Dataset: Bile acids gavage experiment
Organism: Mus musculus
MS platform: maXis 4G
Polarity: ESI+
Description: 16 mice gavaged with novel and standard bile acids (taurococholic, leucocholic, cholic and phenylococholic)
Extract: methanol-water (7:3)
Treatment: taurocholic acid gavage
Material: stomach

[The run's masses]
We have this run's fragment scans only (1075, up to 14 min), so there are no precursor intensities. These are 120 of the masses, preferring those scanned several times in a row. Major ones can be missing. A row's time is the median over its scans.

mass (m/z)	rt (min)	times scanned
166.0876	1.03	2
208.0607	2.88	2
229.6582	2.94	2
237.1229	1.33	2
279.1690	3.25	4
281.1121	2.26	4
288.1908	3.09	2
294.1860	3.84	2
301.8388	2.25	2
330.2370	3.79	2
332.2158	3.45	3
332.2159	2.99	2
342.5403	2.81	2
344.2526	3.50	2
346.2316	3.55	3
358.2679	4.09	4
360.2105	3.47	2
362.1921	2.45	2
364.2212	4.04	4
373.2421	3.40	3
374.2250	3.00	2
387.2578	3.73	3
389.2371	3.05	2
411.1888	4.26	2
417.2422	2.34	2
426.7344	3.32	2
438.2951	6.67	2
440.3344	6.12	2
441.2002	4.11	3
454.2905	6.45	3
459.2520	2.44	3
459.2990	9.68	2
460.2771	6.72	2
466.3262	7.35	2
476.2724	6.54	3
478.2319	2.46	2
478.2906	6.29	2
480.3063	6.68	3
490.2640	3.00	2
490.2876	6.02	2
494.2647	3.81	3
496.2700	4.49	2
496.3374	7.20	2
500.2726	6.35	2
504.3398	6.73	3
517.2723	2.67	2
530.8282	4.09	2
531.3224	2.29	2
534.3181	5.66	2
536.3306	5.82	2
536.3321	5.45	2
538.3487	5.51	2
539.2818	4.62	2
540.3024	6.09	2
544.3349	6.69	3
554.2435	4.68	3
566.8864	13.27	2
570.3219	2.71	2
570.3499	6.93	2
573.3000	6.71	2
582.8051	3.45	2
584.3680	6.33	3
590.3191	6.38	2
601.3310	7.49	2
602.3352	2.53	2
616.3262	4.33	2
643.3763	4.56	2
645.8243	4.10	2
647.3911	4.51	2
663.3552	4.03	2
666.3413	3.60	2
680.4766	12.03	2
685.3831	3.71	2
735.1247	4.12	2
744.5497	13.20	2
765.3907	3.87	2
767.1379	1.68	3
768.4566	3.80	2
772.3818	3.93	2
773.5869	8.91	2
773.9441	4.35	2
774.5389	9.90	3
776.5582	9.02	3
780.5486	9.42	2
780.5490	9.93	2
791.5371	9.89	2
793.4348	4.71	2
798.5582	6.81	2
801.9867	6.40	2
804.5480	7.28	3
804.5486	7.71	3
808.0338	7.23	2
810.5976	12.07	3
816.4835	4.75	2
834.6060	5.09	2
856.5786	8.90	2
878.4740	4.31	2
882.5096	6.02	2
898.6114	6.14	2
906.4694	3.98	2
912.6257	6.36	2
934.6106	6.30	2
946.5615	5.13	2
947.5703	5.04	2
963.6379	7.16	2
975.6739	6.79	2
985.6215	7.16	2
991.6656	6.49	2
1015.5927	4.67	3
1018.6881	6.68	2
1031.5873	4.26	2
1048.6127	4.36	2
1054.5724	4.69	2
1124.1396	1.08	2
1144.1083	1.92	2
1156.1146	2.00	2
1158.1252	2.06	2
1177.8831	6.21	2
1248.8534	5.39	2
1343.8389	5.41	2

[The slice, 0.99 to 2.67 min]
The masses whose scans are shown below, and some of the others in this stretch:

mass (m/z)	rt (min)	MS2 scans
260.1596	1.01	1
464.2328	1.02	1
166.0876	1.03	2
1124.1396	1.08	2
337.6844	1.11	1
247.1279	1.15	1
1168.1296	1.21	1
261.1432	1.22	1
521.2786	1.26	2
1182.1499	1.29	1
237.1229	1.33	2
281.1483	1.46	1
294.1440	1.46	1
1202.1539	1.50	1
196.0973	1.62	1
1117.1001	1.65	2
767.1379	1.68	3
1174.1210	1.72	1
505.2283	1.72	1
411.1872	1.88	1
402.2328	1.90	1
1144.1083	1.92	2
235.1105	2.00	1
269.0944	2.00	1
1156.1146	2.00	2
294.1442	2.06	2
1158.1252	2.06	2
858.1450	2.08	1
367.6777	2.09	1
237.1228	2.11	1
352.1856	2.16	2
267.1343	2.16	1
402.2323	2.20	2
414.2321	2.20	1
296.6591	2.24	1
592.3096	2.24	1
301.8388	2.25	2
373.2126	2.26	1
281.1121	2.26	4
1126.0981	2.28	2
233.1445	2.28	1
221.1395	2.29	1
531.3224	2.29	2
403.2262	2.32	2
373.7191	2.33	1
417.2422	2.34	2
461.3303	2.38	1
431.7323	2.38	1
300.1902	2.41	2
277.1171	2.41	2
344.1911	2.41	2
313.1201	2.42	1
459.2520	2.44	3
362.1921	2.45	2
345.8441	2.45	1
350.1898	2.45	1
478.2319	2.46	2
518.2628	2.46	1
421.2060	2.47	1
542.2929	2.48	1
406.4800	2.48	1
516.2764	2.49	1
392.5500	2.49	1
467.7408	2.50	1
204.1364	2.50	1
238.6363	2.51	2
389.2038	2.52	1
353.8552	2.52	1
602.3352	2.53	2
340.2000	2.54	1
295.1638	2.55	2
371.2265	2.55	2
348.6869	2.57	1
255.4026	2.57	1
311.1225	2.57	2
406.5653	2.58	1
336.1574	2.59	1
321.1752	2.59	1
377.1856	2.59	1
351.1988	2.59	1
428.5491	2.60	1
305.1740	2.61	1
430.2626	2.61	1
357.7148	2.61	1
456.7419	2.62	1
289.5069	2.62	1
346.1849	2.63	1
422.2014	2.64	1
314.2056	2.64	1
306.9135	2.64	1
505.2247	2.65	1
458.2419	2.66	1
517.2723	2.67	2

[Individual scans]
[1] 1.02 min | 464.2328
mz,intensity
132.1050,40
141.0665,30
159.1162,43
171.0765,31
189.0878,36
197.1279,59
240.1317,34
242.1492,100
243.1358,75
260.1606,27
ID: Low-mass fragments fit 171.0765 C7H11N2O3+.

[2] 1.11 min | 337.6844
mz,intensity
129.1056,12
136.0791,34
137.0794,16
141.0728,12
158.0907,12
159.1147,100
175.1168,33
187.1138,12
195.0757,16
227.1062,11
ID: Unknown.

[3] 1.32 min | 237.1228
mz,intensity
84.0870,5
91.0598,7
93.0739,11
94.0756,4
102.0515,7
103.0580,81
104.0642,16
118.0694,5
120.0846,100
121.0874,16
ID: C12H17N2O3+; most likely C12H16N2O3 as [M+H]+. No structure assigned. Much of the strong signal is not assigned to this ion.

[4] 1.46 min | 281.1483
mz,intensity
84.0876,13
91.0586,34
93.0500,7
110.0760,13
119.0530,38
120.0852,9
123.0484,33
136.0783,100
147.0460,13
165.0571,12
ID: The ion is C14H21N2O4+. A better scan would help confirm this. Much of the strong signal is not assigned to this ion.

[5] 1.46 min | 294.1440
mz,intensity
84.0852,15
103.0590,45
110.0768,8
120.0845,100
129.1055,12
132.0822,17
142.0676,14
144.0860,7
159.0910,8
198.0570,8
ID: Tentative composition C14H20N3O4+. Another ion of the same compound would help confirm this. Much of the strong signal is not assigned to this ion.

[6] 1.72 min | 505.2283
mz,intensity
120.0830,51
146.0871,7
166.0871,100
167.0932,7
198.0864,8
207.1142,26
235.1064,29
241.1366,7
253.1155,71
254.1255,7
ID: Possibly a dimer of the ion at 253.1155. Low-mass fragments fit 166.0871 C9H12NO2+.

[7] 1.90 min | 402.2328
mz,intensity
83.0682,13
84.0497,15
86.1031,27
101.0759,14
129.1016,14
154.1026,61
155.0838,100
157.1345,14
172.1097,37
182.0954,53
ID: Low-mass fragments fit 157.1345 C8H17N2O+.

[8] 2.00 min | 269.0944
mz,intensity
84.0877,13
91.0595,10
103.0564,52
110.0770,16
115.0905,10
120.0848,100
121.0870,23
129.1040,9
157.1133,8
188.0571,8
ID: Tentative composition C12H17N2O3S+.

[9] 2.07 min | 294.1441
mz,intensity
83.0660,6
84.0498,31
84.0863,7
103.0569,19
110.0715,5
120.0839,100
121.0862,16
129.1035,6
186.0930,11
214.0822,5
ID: Tentative composition C14H20N3O4+. A better scan would help confirm this. Much of the strong signal is not assigned to this ion.

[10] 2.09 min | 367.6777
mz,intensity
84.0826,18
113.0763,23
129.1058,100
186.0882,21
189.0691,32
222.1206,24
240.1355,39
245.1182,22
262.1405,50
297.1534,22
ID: Not annotated.

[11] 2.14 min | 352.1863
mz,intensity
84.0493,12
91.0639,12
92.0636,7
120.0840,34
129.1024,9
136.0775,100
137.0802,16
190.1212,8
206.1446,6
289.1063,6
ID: Tentative composition C17H26N3O5+. A better scan would help confirm this. Much of the strong signal is not assigned to this ion.

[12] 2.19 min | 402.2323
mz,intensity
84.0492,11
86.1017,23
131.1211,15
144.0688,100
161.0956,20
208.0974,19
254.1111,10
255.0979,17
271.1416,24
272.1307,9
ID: C17H32N5O6+; most likely C17H31N5O6 as [M+H]+. No structure assigned. Likely class: Polypeptides.
Assigned peaks: 144.0688 C9H8N2+•; 161.0956 C11H13O+; 208.0974 C11H14NO3+; 254.1111 C6H16N5O6+; 255.0979 C11H15N2O5+
Structure candidates for C17H31N5O6 [M+H]+, most likely first: CCC(C)C(N)C(=O)NC(CCC(N)=O)C(=O)NC(CCC(N)=O)C(=O)OC (in silico): 8%; COC(=O)C(CCC(N)=O)NC(=O)C(CCC(N)=O)NC(=O)C(N)CC(C)C (in silico): 7%; not listed: 85%

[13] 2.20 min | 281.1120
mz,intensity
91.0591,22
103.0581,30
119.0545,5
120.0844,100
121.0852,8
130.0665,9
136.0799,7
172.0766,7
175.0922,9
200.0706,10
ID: The ion is C13H17N2O5+. A better scan would help confirm this. Much of the strong signal is not assigned to this ion.

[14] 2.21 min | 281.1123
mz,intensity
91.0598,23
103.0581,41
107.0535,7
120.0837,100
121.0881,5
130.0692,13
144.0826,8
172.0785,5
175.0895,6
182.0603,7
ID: The ion is C13H17N2O5+. A better scan would help confirm this. Much of the strong signal is not assigned to this ion.

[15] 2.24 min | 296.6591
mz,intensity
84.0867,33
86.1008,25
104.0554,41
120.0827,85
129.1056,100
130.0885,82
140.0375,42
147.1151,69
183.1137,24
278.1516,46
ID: No confident match or formula.

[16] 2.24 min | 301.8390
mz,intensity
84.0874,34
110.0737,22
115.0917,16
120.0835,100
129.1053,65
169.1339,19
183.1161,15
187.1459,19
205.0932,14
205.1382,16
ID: No confident match or formula.

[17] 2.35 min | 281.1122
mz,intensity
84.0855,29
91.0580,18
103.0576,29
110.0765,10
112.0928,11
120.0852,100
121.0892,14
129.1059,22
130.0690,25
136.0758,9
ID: The ion is C13H17N2O5+. Much of the strong signal is not assigned to this ion.

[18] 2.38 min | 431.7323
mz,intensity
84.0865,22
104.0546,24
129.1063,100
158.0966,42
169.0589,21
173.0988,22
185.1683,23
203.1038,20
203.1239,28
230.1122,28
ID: Low-mass fragments fit 158.0966 C11H12N+.

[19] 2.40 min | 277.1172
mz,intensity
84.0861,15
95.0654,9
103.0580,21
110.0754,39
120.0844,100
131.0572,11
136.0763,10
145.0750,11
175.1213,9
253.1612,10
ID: Tentative composition C14H17N2O4+. Much of the strong signal is not assigned to this ion.

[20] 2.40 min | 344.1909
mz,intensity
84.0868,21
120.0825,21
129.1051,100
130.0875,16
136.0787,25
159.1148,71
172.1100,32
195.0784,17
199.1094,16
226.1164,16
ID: Not annotated.

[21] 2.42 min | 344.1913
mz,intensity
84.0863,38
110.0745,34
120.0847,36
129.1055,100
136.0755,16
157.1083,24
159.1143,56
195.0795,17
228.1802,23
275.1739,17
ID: Low-mass fragments fit 157.1083 C6H13N4O+.

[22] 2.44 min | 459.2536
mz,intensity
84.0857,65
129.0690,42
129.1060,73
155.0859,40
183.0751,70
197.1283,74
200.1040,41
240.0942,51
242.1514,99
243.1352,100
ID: Low-mass fragments fit 155.0859 C12H11+.

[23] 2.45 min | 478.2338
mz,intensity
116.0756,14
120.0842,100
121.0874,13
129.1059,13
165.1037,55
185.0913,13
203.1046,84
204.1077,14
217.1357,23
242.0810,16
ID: No annotation.

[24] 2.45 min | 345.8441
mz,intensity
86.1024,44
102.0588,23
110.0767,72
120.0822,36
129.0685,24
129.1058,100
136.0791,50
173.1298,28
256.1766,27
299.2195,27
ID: No confident match or formula.

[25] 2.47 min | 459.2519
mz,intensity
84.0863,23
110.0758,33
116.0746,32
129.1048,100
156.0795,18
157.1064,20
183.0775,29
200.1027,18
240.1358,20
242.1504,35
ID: Not annotated.

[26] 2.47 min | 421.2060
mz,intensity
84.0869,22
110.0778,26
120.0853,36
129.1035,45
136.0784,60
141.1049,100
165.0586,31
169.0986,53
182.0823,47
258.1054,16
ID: Unassigned.

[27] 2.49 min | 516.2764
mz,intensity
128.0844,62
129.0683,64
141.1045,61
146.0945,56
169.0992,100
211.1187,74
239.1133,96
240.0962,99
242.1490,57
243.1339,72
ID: C21H38N7O8+; most likely C21H37N7O8 as [M+H]+. No structure assigned. Likely class: Polypeptides.
Assigned peaks: 243.1339 C11H19N2O4+
Structure candidates for C21H37N7O8 [M+H]+, most likely first: CC(C)CC(NC(=O)C(CCC(N)=O)NC(=O)C(CCC(N)=O)NC(=O)C(N)CCC(N)=O)C(=O)O (in silico): 9%; CCC(C)C(NC(=O)C(CCC(N)=O)NC(=O)C(CCC(N)=O)NC(=O)C(N)CCC(N)=O)C(=O)O (in silico): 7%; not listed: 84%

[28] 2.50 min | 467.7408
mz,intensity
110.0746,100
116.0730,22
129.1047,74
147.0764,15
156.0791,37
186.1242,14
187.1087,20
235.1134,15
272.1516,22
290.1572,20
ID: Low-mass fragments fit 147.0764 C5H11N2O3+.

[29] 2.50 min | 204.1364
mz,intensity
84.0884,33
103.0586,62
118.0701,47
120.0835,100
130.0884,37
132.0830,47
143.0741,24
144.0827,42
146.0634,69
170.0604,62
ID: Unassigned.

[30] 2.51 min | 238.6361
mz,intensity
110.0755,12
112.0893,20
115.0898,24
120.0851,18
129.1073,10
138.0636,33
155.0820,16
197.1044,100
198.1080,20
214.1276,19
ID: Not annotated.

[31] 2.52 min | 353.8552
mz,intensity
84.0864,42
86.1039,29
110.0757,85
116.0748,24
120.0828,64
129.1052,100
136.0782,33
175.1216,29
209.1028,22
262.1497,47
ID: No confident match or formula.

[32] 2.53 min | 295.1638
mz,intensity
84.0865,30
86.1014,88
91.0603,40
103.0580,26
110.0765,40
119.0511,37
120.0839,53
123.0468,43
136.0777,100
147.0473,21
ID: C15H23N2O4+; most likely C15H22N2O4 as [M+H]+. No structure assigned. Much of the strong signal is not assigned to this ion.

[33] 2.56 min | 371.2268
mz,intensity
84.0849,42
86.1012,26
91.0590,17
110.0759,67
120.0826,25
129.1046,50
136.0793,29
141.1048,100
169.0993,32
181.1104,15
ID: Tentative composition C17H31N4O5+. A better scan would help confirm this. Much of the strong signal is not assigned to this ion.

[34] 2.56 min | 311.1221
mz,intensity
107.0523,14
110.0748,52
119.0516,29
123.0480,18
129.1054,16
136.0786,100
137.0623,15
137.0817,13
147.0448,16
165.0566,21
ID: Tentative composition C14H19N2O6+. Much of the strong signal is not assigned to this ion.

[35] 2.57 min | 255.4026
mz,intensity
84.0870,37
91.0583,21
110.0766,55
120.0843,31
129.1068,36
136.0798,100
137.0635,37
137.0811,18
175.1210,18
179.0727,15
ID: No annotation.

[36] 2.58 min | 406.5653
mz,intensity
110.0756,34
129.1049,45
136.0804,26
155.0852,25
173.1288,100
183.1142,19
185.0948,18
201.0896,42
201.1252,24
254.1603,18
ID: Low-mass fragments fit 173.1288 C8H17N2O2+, 155.0852 C12H11+.

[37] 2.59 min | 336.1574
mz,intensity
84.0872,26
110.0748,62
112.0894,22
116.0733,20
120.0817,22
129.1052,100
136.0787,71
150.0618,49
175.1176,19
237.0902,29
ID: Low-mass fragments fit 120.0817 C8H10N+.

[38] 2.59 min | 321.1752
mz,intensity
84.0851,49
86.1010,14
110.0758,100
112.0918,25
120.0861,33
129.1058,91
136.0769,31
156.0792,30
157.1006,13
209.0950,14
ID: Unassigned.

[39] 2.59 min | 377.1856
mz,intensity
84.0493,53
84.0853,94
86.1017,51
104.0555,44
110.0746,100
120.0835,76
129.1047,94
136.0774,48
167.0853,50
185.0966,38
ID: No confident match or formula.

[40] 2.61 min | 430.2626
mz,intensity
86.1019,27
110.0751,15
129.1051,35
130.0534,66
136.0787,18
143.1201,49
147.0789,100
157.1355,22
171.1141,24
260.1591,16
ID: No confident match or formula.

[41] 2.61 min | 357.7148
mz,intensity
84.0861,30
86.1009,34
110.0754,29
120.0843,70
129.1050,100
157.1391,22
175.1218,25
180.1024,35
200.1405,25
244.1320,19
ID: Unknown.

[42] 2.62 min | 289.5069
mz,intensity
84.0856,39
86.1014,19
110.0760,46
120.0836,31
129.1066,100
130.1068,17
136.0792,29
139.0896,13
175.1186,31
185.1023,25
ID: No confident match or formula.

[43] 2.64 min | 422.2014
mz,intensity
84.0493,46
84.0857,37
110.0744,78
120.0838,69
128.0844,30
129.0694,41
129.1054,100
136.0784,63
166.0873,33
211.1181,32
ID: Tentative composition C19H28N5O6+. Much of the strong signal is not assigned to this ion.

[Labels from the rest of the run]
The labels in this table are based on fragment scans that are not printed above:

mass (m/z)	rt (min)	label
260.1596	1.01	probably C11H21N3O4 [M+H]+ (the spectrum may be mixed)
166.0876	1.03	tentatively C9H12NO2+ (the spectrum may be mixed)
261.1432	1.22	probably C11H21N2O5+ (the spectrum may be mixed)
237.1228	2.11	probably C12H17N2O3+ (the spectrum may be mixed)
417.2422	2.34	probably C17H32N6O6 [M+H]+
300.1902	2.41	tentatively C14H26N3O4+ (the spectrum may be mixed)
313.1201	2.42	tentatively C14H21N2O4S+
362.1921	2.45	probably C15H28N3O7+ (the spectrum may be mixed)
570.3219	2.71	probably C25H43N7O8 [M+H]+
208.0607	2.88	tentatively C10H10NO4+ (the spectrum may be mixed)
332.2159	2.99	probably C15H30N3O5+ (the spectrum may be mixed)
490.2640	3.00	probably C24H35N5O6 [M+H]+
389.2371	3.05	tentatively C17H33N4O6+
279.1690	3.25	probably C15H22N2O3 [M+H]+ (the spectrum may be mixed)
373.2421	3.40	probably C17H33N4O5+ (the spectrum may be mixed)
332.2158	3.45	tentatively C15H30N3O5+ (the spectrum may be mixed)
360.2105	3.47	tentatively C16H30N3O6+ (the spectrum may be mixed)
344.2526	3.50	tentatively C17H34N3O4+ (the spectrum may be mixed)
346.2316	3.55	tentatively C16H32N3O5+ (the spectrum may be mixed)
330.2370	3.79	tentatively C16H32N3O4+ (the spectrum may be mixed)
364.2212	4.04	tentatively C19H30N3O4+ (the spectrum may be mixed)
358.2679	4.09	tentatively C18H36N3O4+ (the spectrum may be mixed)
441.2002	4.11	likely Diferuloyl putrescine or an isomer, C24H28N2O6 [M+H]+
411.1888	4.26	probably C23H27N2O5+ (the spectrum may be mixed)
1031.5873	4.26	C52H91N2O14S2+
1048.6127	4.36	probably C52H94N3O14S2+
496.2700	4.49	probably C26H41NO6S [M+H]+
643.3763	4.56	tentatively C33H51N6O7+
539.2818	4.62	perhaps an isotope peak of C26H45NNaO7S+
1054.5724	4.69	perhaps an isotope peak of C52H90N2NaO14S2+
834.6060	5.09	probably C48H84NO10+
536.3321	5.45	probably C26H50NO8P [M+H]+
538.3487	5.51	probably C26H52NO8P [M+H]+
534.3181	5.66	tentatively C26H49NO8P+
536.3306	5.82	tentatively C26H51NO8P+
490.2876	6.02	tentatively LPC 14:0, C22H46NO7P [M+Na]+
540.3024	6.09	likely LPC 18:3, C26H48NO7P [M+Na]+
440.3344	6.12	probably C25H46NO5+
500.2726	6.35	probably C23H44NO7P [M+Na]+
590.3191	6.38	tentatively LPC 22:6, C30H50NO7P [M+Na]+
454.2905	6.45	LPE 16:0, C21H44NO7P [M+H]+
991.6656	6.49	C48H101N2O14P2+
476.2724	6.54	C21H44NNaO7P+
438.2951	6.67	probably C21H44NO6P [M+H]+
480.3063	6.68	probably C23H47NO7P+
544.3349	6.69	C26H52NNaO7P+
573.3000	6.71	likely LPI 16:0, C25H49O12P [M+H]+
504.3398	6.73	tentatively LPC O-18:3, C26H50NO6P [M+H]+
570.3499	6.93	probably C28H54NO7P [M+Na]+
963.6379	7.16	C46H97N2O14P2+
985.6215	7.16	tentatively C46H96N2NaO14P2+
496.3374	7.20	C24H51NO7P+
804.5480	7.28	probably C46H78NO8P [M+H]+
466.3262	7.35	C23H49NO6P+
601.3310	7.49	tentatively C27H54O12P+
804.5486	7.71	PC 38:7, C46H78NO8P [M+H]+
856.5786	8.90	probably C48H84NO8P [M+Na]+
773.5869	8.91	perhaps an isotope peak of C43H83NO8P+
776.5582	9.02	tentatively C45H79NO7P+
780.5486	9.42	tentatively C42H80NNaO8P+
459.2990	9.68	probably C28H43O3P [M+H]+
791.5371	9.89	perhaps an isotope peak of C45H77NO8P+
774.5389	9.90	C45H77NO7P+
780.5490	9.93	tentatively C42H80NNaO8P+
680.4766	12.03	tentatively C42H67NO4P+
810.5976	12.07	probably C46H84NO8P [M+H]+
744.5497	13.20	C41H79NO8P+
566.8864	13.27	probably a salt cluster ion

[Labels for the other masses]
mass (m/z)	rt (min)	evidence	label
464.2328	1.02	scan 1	unassigned
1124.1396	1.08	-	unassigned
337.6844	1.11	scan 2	unassigned
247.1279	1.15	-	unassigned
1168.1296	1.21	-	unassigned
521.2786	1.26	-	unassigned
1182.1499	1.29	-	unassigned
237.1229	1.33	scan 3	probably C12H16N2O3 [M+H]+ (the spectrum may be mixed)
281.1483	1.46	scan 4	probably C14H21N2O4+ (the spectrum may be mixed)
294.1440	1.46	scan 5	tentatively C14H20N3O4+ (the spectrum may be mixed)
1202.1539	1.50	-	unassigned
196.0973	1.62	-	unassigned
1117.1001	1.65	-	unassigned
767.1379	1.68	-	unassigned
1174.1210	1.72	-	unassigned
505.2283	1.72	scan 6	unassigned
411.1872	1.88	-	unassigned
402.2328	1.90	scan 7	unassigned
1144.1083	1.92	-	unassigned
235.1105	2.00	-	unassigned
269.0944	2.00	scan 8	tentatively C12H17N2O3S+
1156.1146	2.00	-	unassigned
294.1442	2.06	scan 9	tentatively C14H20N3O4+ (the spectrum may be mixed)
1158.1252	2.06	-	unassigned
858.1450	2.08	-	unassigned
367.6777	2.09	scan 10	unassigned
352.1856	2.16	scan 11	tentatively C17H26N3O5+ (the spectrum may be mixed)
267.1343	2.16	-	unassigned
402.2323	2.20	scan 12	probably C17H31N5O6 [M+H]+
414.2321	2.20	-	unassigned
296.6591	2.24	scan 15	unassigned
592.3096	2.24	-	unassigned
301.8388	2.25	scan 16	unassigned
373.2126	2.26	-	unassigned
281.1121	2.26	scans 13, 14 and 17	probably C13H17N2O5+ (the spectrum may be mixed)
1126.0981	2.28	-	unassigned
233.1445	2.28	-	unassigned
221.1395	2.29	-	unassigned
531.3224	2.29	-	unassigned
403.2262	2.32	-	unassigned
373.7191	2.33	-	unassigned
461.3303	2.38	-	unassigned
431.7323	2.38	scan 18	unassigned
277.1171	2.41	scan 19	tentatively C14H17N2O4+ (the spectrum may be mixed)
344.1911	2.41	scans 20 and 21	unassigned
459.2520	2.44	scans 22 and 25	unassigned
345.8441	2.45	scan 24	unassigned
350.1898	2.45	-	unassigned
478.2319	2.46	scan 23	unassigned
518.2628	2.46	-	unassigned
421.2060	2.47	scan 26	unassigned
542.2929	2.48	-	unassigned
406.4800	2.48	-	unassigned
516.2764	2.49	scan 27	probably C21H37N7O8 [M+H]+
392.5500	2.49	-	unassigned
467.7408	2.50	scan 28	unassigned
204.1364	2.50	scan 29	unassigned
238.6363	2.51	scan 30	unassigned
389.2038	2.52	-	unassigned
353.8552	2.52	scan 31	unassigned
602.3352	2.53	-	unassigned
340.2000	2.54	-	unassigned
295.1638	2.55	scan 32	probably C15H22N2O4 [M+H]+ (the spectrum may be mixed)
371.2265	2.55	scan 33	tentatively C17H31N4O5+ (the spectrum may be mixed)
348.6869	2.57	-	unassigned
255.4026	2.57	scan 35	unassigned
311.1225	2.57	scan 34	tentatively C14H19N2O6+ (the spectrum may be mixed)
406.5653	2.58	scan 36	unassigned
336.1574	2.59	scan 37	unassigned
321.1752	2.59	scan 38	unassigned
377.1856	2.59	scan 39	unassigned
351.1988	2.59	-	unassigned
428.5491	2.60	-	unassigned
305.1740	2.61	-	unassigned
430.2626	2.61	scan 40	unassigned
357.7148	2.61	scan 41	unassigned
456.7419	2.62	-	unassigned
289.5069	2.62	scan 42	unassigned
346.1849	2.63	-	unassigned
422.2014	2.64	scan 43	tentatively C19H28N5O6+ (the spectrum may be mixed)
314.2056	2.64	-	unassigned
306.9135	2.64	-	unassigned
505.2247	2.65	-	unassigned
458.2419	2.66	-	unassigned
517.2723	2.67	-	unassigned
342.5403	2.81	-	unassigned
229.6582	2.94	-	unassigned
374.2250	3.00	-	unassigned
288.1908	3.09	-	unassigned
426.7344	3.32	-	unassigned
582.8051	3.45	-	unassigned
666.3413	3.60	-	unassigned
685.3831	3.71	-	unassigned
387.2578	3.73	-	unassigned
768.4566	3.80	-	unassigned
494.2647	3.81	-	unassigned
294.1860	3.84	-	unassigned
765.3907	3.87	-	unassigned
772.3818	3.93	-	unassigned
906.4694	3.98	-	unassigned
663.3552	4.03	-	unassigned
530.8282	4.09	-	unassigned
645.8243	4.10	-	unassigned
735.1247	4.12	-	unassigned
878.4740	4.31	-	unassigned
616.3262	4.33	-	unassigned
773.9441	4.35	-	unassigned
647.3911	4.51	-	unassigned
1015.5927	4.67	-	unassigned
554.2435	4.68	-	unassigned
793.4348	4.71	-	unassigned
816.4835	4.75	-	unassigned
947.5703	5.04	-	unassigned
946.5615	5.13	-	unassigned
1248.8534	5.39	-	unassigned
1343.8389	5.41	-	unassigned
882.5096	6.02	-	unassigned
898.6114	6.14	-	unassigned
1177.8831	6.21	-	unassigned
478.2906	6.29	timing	probably [M+H]+ of the molecule that gives 500.2726 (C23H44NO7P)
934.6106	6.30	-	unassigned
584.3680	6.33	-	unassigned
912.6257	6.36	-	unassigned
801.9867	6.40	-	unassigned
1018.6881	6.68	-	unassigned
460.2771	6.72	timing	probably [M+Na]+ of the molecule that gives 438.2951 (C21H44NO6P)
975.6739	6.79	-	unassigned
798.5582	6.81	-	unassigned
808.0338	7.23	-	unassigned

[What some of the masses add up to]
- At 6.35 min, 2 masses probably come from one molecule, C23H44NO7P: 500.2726 [M+Na]+ and 478.2906 [M+H]+.
- At 6.67 min, 2 masses probably come from one molecule, C21H44NO6P: 438.2951 [M+H]+ and 460.2771 [M+Na]+.